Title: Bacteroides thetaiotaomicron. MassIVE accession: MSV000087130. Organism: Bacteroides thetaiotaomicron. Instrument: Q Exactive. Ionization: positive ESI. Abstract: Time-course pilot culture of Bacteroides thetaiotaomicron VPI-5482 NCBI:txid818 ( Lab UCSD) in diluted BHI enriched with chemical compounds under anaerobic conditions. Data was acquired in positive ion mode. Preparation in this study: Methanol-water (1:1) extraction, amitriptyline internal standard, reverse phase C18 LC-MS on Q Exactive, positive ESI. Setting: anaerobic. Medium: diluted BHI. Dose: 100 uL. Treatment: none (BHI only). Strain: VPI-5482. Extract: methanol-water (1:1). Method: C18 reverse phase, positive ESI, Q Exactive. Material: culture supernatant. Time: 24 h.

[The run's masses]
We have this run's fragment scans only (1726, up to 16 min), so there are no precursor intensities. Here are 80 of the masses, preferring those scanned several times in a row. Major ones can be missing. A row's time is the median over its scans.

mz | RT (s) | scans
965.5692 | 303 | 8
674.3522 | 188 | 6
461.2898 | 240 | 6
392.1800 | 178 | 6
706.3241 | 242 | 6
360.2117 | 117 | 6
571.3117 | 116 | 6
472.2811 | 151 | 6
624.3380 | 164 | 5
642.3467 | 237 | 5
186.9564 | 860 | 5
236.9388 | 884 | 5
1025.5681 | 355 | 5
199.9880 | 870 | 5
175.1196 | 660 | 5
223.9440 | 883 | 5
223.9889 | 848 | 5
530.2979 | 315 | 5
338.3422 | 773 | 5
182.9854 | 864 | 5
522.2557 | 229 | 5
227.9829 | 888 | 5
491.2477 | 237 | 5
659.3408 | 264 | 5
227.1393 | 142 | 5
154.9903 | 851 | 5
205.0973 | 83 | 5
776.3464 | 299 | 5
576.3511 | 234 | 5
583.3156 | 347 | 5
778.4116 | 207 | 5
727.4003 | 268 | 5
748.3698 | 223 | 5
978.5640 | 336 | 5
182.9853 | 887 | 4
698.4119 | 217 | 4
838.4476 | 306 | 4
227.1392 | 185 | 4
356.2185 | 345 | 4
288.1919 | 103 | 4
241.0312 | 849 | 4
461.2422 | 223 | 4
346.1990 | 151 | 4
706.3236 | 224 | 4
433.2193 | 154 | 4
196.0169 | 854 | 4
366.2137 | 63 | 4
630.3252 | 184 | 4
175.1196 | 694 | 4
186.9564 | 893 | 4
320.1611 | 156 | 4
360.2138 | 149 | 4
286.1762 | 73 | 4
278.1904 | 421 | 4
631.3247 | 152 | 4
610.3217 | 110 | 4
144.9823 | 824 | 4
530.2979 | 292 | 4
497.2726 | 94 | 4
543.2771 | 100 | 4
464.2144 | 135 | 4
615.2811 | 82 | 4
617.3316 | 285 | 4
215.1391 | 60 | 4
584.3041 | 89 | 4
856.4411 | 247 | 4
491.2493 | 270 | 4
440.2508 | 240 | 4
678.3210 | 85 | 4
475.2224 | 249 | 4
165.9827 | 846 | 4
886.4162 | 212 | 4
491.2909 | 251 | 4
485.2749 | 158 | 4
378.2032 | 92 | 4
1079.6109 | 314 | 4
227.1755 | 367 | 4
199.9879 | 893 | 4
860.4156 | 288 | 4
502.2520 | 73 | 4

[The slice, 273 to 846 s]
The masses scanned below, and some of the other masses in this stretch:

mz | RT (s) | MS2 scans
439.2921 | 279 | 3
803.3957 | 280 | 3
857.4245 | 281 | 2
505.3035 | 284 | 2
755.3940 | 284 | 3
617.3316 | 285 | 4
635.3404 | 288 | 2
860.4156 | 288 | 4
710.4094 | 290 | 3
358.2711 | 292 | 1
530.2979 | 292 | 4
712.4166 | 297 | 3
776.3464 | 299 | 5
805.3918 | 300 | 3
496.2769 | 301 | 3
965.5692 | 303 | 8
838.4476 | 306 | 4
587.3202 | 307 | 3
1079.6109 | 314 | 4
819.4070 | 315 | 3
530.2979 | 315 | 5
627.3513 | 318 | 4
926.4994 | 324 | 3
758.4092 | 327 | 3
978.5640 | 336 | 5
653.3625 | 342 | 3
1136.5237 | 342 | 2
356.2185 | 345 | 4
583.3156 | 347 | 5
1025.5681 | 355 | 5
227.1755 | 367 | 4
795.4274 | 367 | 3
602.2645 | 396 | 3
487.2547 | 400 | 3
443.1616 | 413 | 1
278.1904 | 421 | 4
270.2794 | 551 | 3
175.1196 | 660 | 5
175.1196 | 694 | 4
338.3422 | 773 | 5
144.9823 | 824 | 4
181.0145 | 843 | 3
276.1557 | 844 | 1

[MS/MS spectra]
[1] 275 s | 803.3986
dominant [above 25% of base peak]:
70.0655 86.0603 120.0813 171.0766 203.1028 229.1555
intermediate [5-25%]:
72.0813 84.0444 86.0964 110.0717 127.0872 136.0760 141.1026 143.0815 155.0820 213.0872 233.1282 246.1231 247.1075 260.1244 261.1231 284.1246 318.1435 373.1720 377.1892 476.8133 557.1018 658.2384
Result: Likely formula C37H54N8O12 ([M+H]+, ion C37H55N8O12+). Estimated probability 0.88. Likely class: Polypeptides.
Peaks:
70.0655 = C4H8N+
72.0813 = C4H10N+
84.0444 = C4H6NO+
86.0603 = C4H8NO+
86.0964 = C5H12N+
110.0717 = C5H8N3+
120.0813 = C8H10N+
127.0872 = C6H11N2O+
136.0760 = C8H10NO+
141.1026 = C7H13N2O+
143.0815 = C6H11N2O2+
155.0820 = C7H11N2O2+
171.0766 = C7H11N2O3+
203.1028 = C8H15N2O4+
213.0872 = C9H13N2O4+
229.1555 = C11H21N2O3+
233.1282 = C13H17N2O2+
246.1231 = C13H16N3O2+
247.1075 = C13H15N2O3+
260.1244 = C10H18N3O5+
261.1231 = C14H17N2O3+
658.2384 = C30H36N5O12+

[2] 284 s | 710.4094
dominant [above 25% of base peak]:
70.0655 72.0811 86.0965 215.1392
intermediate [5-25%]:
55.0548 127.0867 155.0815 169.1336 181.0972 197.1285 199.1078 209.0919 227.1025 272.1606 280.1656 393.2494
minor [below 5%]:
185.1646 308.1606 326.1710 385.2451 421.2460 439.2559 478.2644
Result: Likely CC(C)CC(NC(=O)C(NC(=O)C1CCCN1C(=O)C(N)CCC(=O)O)C(C)C)C(=O)NCC(=O)N1CCCC1C(=O)NC(C(=O)O)C(C)C or a close isomer (C33H55N7O10, [M+H]+). Estimated probability 0.74.
Peaks:
55.0548 = C4H7+
70.0655 = C4H8N+
72.0811 = C4H10N+
86.0965 = C5H12N+
127.0867 = C6H11N2O+
155.0815 = C7H11N2O2+
169.1336 = C9H17N2O+
181.0972 = C9H13N2O2+
185.1646 = C10H21N2O+
197.1285 = C10H17N2O2+
199.1078 = C9H15N2O3+
209.0919 = C10H13N2O3+
215.1392 = C10H19N2O3+
227.1025 = C10H15N2O4+
272.1606 = C12H22N3O4+
280.1656 = C14H22N3O3+

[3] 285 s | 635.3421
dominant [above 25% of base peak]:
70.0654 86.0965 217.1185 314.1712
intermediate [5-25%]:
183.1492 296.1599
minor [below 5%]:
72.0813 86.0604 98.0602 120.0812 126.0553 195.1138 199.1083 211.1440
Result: Best ion formula, uncertain: C30H47N6O9+. Estimated probability 0.89.
Peaks:
70.0654 = C4H8N+
86.0965 = C5H12N+
98.0602 = C5H8NO+
183.1492 = C10H19N2O+
211.1440 = C11H19N2O2+
217.1185 = C9H17N2O4+
296.1599 = C14H22N3O4+
314.1712 = C14H24N3O5+

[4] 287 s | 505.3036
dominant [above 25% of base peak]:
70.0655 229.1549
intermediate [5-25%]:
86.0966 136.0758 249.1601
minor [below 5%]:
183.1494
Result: [M+H]+ of C26H40N4O6; a weak lead is CCC(C)C(NC(=O)C1CCCN1C(=O)C(NC(=O)C(N)Cc1ccc(O)cc1)C(C)CC)C(=O)O or something close to it. Estimated probability 0.53.
Peaks:
70.0655 = C4H8N+
86.0966 = C5H12N+
136.0758 = C8H10NO+
183.1494 = C10H19N2O+
229.1549 = C11H21N2O3+
249.1601 = C14H21N2O2+

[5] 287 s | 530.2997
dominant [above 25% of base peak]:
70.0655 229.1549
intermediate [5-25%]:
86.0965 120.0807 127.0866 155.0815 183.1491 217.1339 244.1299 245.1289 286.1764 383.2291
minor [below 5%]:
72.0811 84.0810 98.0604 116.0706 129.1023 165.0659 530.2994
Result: [M+H]+ of C27H39N5O6; a weak lead is CCC(C)C(NC(=O)C1CCCN1C(=O)CNC(=O)C1CCCN1C(=O)C(N)Cc1ccccc1)C(=O)O or something close to it. Estimated probability 0.53.
Peaks:
70.0655 = C4H8N+
86.0965 = C5H12N+
116.0706 = C5H10NO2+
120.0807 = C8H10N+
127.0866 = C6H11N2O+
155.0815 = C7H11N2O2+
183.1491 = C10H19N2O+
217.1339 = C13H17N2O+
229.1549 = C11H21N2O3+
244.1299 = C10H18N3O4+
245.1289 = C14H17N2O2+
286.1764 = C13H24N3O4+
383.2291 = C18H31N4O5+
530.2994 = C27H40N5O6+ precursor
Candidates for C27H39N5O6 [M+H]+, with the chance of each:
CCC(C)C(NC(=O)C1CCCN1C(=O)CNC(=O)C1CCCN1C(=O)C(N)Cc1ccccc1)C(=O)O, p=40%
CC(C)CC(NC(=O)C1CCCN1C(=O)CNC(=O)C1CCCN1C(=O)C(N)Cc1ccccc1)C(=O)O (in silico), p=4%
other, p=56%

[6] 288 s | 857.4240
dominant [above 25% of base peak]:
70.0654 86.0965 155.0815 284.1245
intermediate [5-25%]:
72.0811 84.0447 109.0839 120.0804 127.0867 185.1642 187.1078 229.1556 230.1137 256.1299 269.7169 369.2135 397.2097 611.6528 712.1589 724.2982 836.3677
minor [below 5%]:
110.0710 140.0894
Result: Low-mass fragments fit 155.0815 C7H11N2O2+, 127.0867 C6H11N2O+, 120.0804 C8H10N+, 86.0965 C5H12N+, 84.0447 C4H6NO+, 72.0811 C4H10N+, 70.0654 C4H8N+. Commonly read as 86.0965 (leucine or isoleucine immonium), 70.0654 (proline immonium), though other structures fit. No confident formula. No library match.

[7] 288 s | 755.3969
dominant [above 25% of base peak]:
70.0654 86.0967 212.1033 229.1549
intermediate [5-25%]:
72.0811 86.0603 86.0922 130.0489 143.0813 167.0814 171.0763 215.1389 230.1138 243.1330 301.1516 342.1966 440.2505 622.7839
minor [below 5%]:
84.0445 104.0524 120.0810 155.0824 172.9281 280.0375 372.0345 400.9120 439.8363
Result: Likely formula C33H54N8O12 ([M+H]+, ion C33H55N8O12+). This scan alone may not settle the call. Estimated probability 0.76.
Peaks:
70.0654 = C4H8N+
72.0811 = C4H10N+
84.0445 = C4H6NO+
86.0603 = C4H8NO+
86.0967 = C5H12N+
120.0810 = C8H10N+
143.0813 = C6H11N2O2+
155.0824 = C7H11N2O2+
167.0814 = C8H11N2O2+
171.0763 = C7H11N2O3+
212.1033 = C9H14N3O3+
215.1389 = C10H19N2O3+
229.1549 = C11H21N2O3+
230.1138 = C9H16N3O4+
342.1966 = C23H24N3+
372.0345 = C17H10NO9+

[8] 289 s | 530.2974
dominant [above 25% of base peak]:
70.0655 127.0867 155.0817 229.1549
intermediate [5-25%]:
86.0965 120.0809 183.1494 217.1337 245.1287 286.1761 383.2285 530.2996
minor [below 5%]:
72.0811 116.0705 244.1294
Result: [M+H]+ of C27H39N5O6; a weak lead is CCC(C)C(NC(=O)C1CCCN1C(=O)CNC(=O)C1CCCN1C(=O)C(N)Cc1ccccc1)C(=O)O or something close to it. Estimated probability 0.53. Likely class: Polypeptides.
Peaks:
70.0655 = C4H8N+
86.0965 = C5H12N+
120.0809 = C8H10N+
127.0867 = C6H11N2O+
155.0817 = C7H11N2O2+
183.1494 = C10H19N2O+
217.1337 = C13H17N2O+
229.1549 = C11H21N2O3+
245.1287 = C14H17N2O2+
286.1761 = C13H24N3O4+
383.2285 = C18H31N4O5+
530.2996 = C27H40N5O6+ precursor
Candidates for C27H39N5O6 [M+H]+, with the chance of each:
CCC(C)C(NC(=O)C1CCCN1C(=O)CNC(=O)C1CCCN1C(=O)C(N)Cc1ccccc1)C(=O)O, p=40%
CC(C)CC(NC(=O)C1CCCN1C(=O)CNC(=O)C1CCCN1C(=O)C(N)Cc1ccccc1)C(=O)O (in silico), p=4%
other, p=56%

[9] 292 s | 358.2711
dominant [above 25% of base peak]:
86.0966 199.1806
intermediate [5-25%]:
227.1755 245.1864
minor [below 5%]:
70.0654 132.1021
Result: Likely formula C18H35N3O4 ([M+H]+, ion C18H36N3O4+). Estimated probability 0.99.
Peaks:
86.0966 = C5H12N+
199.1806 = C11H23N2O+
227.1755 = C12H23N2O2+
245.1864 = C12H25N2O3+
Candidates for C18H35N3O4 [M+H]+, with the chance of each:
Leu-leu-leu, CC(C)CC(N)C(=O)NC(CC(C)C)C(=O)NC(CC(C)C)C(=O)O, p=15%
Ile-Ile-Ile, CCC(C)C(N)C(=O)NC(C(=O)NC(C(=O)O)C(C)CC)C(C)CC, p=4%
other, p=81%

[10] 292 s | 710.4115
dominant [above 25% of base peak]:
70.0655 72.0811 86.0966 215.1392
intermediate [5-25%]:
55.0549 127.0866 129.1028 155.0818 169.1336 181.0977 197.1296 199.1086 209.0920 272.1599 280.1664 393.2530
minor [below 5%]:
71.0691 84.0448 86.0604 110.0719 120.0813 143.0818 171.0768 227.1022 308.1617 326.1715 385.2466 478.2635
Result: Likely CC(C)CC(NC(=O)C(NC(=O)C1CCCN1C(=O)C(N)CCC(=O)O)C(C)C)C(=O)NCC(=O)N1CCCC1C(=O)NC(C(=O)O)C(C)C or a close isomer (C33H55N7O10, [M+H]+). Estimated probability 0.74.
Peaks:
55.0549 = C4H7+
70.0655 = C4H8N+
72.0811 = C4H10N+
86.0966 = C5H12N+
127.0866 = C6H11N2O+
129.1028 = C6H13N2O+
155.0818 = C7H11N2O2+
169.1336 = C9H17N2O+
171.0768 = C7H11N2O3+
181.0977 = C9H13N2O2+
197.1296 = C10H17N2O2+
199.1086 = C9H15N2O3+
209.0920 = C10H13N2O3+
215.1392 = C10H19N2O3+
227.1022 = C10H15N2O4+
272.1599 = C12H22N3O4+
280.1664 = C14H22N3O3+
393.2530 = C25H33N2O2+

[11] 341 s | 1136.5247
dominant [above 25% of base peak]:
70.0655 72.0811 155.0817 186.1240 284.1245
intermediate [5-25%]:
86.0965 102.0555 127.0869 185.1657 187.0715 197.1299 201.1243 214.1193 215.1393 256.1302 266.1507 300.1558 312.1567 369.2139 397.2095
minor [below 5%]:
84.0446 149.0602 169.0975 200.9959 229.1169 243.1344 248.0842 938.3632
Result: Low-mass fragments fit 155.0817 C7H11N2O2+, 127.0869 C6H11N2O+, 102.0555 C4H8NO2+, 86.0965 C5H12N+, 72.0811 C4H10N+, 70.0655 C4H8N+. Commonly read as 86.0965 (leucine or isoleucine immonium), 70.0655 (proline immonium), though other structures fit. No confident formula. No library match.

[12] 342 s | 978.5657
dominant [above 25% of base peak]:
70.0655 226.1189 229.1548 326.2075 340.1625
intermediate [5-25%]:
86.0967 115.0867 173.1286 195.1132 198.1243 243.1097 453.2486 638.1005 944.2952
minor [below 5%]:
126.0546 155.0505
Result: Best ion formula, uncertain: C45H76N11O13+. Estimated probability 0.59.
Peaks:
70.0655 = C4H8N+
86.0967 = C5H12N+
115.0867 = C5H11N2O+
126.0546 = C6H8NO2+
173.1286 = C8H17N2O2+
195.1132 = C10H15N2O2+
198.1243 = C9H16N3O2+
226.1189 = C10H16N3O3+
229.1548 = C11H21N2O3+
326.2075 = C16H28N3O4+

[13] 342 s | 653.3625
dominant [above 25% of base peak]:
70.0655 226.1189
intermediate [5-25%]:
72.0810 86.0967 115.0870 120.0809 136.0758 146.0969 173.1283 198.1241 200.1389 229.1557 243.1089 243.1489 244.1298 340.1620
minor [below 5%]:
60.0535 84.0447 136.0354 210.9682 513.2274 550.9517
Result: Likely formula C29H48N8O9 ([M+H]+, ion C29H49N8O9+). This scan alone may not settle the call. Estimated probability 0.83.
Peaks:
70.0655 = C4H8N+
72.0810 = C4H10N+
84.0447 = C4H6NO+
86.0967 = C5H12N+
115.0870 = C5H11N2O+
120.0809 = C8H10N+
136.0758 = C8H10NO+
146.0969 = C10H12N+
173.1283 = C8H17N2O2+
198.1241 = C9H16N3O2+
200.1389 = C9H18N3O2+
226.1189 = C10H16N3O3+
229.1557 = C11H21N2O3+
243.1089 = C9H15N4O4+
243.1489 = C15H19N2O+
340.1620 = C14H22N5O5+

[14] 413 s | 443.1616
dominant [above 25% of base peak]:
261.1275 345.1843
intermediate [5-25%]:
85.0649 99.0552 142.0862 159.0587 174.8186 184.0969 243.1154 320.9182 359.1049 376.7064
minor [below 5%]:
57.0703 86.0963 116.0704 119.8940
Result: Likely formula C16H31N2O8PS ([M+H]+, ion C16H32N2O8PS+). Estimated probability 0.90. Likely class: Carboxylic acids and derivatives.
Peaks:
57.0703 = C4H9+
85.0649 = C5H9O+
86.0963 = C5H12N+
99.0552 = C4H7N2O+
116.0704 = C5H10NO2+
142.0862 = C7H12NO2+
159.0587 = C6H11N2OS+
184.0969 = C9H14NO3+
261.1275 = C11H21N2O3S+
345.1843 = C16H29N2O4S+ loss of H3PO4
359.1049 = C11H24N2O7PS+ loss of C5H8O
Candidates for C16H31N2O8PS [M+H]+, with the chance of each:
CCCCC(=O)SCCNC(=O)CCNC(=O)C(O)C(C)(C)COP(=O)(O)O (in silico), p=13%
CC(C)CC(=O)SCCNC(=O)CCNC(=O)C(O)C(C)(C)COP(=O)(O)O (in silico), p=6%
other, p=81%

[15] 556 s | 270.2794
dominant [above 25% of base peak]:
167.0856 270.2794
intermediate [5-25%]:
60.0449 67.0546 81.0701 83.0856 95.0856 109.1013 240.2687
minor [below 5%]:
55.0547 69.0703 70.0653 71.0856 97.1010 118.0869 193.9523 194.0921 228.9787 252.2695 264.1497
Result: Composition C17H36NO+; not identified further. Estimated probability 0.99.
Peaks:
55.0547 = C4H7+
60.0449 = C2H6NO+
67.0546 = C5H7+
69.0703 = C5H9+
70.0653 = C4H8N+
81.0701 = C6H9+
83.0856 = C6H11+
95.0856 = C7H11+
97.1010 = C7H13+
109.1013 = C8H13+
240.2687 = C16H34N+ loss of CH2O
252.2695 = C17H34N+ loss of H2O
270.2794 = C17H36NO+ precursor

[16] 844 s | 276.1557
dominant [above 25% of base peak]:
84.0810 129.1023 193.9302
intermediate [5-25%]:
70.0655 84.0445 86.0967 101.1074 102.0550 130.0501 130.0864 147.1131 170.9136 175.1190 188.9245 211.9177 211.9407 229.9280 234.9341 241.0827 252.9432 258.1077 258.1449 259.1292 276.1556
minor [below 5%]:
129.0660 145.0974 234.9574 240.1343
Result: [M+H]+ of C11H21N3O5; a weak lead is lysylglutamic acid, NCCCCC(N)C(=O)NC(CCC(=O)O)C(=O)O or something close to it. Estimated probability 0.50. Likely class: Carboxylic acids and derivatives.
Peaks:
70.0655 = C4H8N+
84.0445 = C4H6NO+
84.0810 = C5H10N+
86.0967 = C5H12N+
101.1074 = C5H13N2+
102.0550 = C4H8NO2+
129.0660 = C5H9N2O2+
129.1023 = C6H13N2O+
130.0501 = C5H8NO3+
130.0864 = C6H12NO2+
145.0974 = C6H13N2O2+
147.1131 = C6H15N2O2+
258.1449 = C11H20N3O4+ loss of H2O
259.1292 = C11H19N2O5+ loss of NH3
276.1556 = C11H22N3O5+ precursor
Candidates for C11H21N3O5 [M+H]+, with the chance of each:
lysylglutamic acid, NCCCCC(N)C(=O)NC(CCC(=O)O)C(=O)O, p=40%
gamma-Glutamyllysine, NCCCCC(NC(=O)CCC(N)C(=O)O)C(=O)O, p=10%
H-Glu-Lys-OH, NCCCCC(NC(=O)C(N)CCC(=O)O)C(=O)O, p=8%
other, p=42%

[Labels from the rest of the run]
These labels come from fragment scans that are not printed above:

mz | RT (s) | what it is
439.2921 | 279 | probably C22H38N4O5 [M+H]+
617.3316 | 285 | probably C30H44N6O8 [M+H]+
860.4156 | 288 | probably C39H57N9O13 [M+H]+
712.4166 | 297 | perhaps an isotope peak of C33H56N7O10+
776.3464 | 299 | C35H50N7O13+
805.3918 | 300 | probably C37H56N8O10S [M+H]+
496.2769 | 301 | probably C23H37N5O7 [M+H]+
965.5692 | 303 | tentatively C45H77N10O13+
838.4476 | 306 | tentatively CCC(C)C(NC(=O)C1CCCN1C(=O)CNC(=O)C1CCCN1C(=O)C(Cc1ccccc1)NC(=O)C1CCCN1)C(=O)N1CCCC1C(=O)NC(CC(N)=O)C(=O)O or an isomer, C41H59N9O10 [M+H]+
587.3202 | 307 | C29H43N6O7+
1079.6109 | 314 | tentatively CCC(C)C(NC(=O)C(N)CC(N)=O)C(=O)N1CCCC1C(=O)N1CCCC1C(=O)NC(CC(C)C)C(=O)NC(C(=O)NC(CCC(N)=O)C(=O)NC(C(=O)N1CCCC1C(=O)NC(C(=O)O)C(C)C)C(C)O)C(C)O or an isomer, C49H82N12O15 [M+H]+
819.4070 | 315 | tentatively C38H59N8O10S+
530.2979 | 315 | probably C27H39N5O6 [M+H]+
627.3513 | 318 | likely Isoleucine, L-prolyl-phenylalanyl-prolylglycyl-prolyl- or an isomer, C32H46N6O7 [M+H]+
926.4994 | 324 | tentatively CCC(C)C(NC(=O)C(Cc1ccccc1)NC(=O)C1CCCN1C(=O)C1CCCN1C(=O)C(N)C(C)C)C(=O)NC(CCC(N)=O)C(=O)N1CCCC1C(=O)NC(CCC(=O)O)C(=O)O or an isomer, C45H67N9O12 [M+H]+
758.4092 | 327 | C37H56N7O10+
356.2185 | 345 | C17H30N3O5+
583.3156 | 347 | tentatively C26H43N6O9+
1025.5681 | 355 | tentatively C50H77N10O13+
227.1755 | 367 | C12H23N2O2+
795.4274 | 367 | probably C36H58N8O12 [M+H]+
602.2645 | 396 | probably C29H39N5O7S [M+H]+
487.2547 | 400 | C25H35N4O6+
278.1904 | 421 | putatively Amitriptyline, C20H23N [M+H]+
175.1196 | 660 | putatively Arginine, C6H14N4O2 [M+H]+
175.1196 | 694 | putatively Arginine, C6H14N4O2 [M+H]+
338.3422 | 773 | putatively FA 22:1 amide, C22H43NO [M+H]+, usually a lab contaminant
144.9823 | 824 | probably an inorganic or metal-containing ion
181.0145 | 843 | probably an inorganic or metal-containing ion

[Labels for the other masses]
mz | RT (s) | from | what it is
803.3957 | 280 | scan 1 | probably C37H54N8O12 [M+H]+
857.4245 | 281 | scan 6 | unlabelled
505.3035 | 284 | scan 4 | tentatively CCC(C)C(NC(=O)C1CCCN1C(=O)C(NC(=O)C(N)Cc1ccc(O)cc1)C(C)CC)C(=O)O or an isomer, C26H40N4O6 [M+H]+
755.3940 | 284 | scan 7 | probably C33H54N8O12 [M+H]+
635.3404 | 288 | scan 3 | tentatively C30H47N6O9+
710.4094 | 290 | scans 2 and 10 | likely CC(C)CC(NC(=O)C(NC(=O)C1CCCN1C(=O)C(N)CCC(=O)O)C(C)C)C(=O)NCC(=O)N1CCCC1C(=O)NC(C(=O)O)C(C)C or an isomer, C33H55N7O10 [M+H]+
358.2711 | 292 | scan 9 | probably C18H35N3O4 [M+H]+
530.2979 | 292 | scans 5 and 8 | tentatively CCC(C)C(NC(=O)C1CCCN1C(=O)CNC(=O)C1CCCN1C(=O)C(N)Cc1ccccc1)C(=O)O or an isomer, C27H39N5O6 [M+H]+
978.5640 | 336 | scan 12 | tentatively C45H76N11O13+
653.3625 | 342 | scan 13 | probably C29H48N8O9 [M+H]+
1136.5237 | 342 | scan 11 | unlabelled
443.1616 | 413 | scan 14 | probably C16H31N2O8PS [M+H]+
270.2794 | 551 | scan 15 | C17H36NO+
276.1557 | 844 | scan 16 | tentatively lysylglutamic acid or an isomer, C11H21N3O5 [M+H]+